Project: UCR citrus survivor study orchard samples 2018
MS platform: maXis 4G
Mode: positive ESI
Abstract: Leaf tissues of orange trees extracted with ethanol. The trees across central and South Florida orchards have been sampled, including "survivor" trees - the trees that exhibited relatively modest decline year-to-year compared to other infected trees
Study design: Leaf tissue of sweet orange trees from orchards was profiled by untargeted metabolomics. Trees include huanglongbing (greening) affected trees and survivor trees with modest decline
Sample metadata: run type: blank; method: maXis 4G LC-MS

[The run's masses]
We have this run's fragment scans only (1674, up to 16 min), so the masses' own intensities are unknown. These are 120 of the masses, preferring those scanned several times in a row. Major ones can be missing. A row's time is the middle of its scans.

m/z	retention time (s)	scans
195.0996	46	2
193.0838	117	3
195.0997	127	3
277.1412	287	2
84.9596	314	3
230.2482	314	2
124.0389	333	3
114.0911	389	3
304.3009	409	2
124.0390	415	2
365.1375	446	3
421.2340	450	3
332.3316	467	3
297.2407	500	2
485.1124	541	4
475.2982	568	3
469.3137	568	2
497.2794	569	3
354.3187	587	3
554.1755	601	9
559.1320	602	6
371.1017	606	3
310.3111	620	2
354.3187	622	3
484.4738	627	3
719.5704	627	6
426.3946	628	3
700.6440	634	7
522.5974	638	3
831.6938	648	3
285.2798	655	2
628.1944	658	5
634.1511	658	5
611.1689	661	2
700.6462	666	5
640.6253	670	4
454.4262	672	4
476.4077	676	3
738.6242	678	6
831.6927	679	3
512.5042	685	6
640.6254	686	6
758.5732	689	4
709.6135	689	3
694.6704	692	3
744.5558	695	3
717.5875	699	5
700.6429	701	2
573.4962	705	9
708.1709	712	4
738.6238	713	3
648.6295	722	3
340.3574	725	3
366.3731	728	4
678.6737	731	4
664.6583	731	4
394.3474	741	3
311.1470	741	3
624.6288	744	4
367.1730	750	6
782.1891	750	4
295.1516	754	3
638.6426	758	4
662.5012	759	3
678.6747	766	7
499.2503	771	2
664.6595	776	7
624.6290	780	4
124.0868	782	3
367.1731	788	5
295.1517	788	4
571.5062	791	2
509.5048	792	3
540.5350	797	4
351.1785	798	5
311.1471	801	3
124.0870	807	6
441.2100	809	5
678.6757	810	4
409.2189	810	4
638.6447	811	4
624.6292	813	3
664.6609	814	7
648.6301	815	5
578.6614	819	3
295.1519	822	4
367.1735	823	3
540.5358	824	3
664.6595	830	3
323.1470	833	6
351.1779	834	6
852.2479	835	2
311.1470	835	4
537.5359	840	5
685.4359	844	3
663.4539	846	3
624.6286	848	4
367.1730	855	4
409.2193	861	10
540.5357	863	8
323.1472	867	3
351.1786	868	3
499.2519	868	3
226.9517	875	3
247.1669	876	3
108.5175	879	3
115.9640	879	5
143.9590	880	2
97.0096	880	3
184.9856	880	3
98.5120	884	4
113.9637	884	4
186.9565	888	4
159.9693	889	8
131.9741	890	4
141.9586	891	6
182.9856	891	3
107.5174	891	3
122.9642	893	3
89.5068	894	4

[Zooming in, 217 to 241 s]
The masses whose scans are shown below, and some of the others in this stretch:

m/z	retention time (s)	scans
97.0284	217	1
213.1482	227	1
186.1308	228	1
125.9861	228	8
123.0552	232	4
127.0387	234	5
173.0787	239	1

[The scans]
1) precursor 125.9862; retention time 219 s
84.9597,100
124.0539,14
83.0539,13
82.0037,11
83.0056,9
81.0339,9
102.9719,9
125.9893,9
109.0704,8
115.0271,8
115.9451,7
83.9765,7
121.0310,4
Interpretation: Reads as inorganic or metal-containing ion. A better scan would help confirm this. Estimated probability 0.78.

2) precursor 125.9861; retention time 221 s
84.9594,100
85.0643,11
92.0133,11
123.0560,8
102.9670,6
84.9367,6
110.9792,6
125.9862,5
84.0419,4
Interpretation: Reads as inorganic or metal-containing ion. A better scan would help confirm this. Estimated probability 0.78.

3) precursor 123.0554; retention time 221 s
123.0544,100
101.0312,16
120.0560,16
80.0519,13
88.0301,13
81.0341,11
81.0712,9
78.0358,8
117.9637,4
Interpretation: Tentative composition C6H7N2O+.

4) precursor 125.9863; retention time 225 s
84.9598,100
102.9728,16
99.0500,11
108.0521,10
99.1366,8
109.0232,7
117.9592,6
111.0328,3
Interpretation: Reads as inorganic or metal-containing ion. A better scan would help confirm this. Estimated probability 0.78.

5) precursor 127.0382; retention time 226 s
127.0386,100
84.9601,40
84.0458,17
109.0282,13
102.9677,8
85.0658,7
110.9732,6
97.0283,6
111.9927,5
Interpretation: Tentative composition C6H7O3+. A better scan would help confirm this.

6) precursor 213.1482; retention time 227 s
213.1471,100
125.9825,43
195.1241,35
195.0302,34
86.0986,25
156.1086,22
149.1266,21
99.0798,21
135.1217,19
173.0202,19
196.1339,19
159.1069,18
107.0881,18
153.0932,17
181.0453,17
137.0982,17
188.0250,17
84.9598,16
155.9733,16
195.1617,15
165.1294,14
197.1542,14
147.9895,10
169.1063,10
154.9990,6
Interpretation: Tentative composition C12H21O3+. This spectrum alone may not be enough to confirm it. Some main peaks are unassigned, so the spectrum may be mixed.

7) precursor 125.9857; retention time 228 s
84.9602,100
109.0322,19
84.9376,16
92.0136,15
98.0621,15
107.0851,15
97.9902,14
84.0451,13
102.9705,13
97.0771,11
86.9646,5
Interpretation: Reads as inorganic or metal-containing ion. Estimated probability 0.80.

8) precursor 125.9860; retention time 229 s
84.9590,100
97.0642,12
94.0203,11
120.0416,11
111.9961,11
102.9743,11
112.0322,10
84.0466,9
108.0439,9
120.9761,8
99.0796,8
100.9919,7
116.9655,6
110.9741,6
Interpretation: Reads as inorganic or metal-containing ion. A better scan would help confirm this. Estimated probability 0.78.

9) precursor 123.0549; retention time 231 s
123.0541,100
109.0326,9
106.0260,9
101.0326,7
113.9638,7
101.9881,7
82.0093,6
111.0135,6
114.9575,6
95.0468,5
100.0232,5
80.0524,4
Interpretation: Tentative composition C6H7N2O+. A better scan would help confirm this.

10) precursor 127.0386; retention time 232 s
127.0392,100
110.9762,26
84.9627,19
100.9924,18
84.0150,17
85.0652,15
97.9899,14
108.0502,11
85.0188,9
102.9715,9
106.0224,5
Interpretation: Tentative composition C6H7O3+. A better scan would help confirm this.

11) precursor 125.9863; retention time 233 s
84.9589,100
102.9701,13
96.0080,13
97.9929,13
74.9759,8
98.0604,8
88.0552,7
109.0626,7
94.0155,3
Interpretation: Reads as inorganic or metal-containing ion. Estimated probability 0.80.

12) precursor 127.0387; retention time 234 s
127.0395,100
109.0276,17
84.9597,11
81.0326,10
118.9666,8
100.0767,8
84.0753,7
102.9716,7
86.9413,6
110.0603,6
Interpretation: Tentative composition C6H7O3+.

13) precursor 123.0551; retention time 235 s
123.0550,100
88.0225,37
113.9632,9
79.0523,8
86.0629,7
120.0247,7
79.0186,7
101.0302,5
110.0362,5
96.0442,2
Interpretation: Likely formula C6H6N2O ([M+H]+, ion C6H7N2O+).

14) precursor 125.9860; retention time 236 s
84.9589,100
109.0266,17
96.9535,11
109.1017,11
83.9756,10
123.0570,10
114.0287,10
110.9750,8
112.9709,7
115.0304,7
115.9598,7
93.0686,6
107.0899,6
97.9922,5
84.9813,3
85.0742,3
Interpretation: Reads as inorganic or metal-containing ion. A better scan would help confirm this. Estimated probability 0.78.

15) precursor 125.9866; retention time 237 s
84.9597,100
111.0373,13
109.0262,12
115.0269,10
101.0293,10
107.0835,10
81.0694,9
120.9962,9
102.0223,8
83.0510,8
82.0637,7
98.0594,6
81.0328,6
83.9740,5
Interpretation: Reads as inorganic or metal-containing ion. Estimated probability 0.80.

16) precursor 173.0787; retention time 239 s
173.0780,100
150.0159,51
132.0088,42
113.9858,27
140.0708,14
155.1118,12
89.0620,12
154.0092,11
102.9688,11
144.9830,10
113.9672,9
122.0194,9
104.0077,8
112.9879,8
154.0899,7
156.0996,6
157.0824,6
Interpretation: Tentative composition C6H14NaO4+. This spectrum alone may not be enough to confirm it. Some main peaks are unassigned, so the spectrum may be mixed.

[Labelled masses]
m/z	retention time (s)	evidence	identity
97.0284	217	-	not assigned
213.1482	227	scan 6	tentatively C12H21O3+ (the spectrum may be mixed)
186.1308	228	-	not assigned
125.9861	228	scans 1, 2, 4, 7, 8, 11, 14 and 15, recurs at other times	probably an inorganic or metal-containing ion (perhaps background, or a peak's tail)
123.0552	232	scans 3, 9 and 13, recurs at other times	probably C6H6N2O [M+H]+ (perhaps background, or a peak's tail)
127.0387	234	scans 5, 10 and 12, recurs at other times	tentatively C6H7O3+ (perhaps background, or a peak's tail)
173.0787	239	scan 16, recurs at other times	tentatively C6H14NaO4+ (the spectrum may be mixed) (perhaps background, or a peak's tail)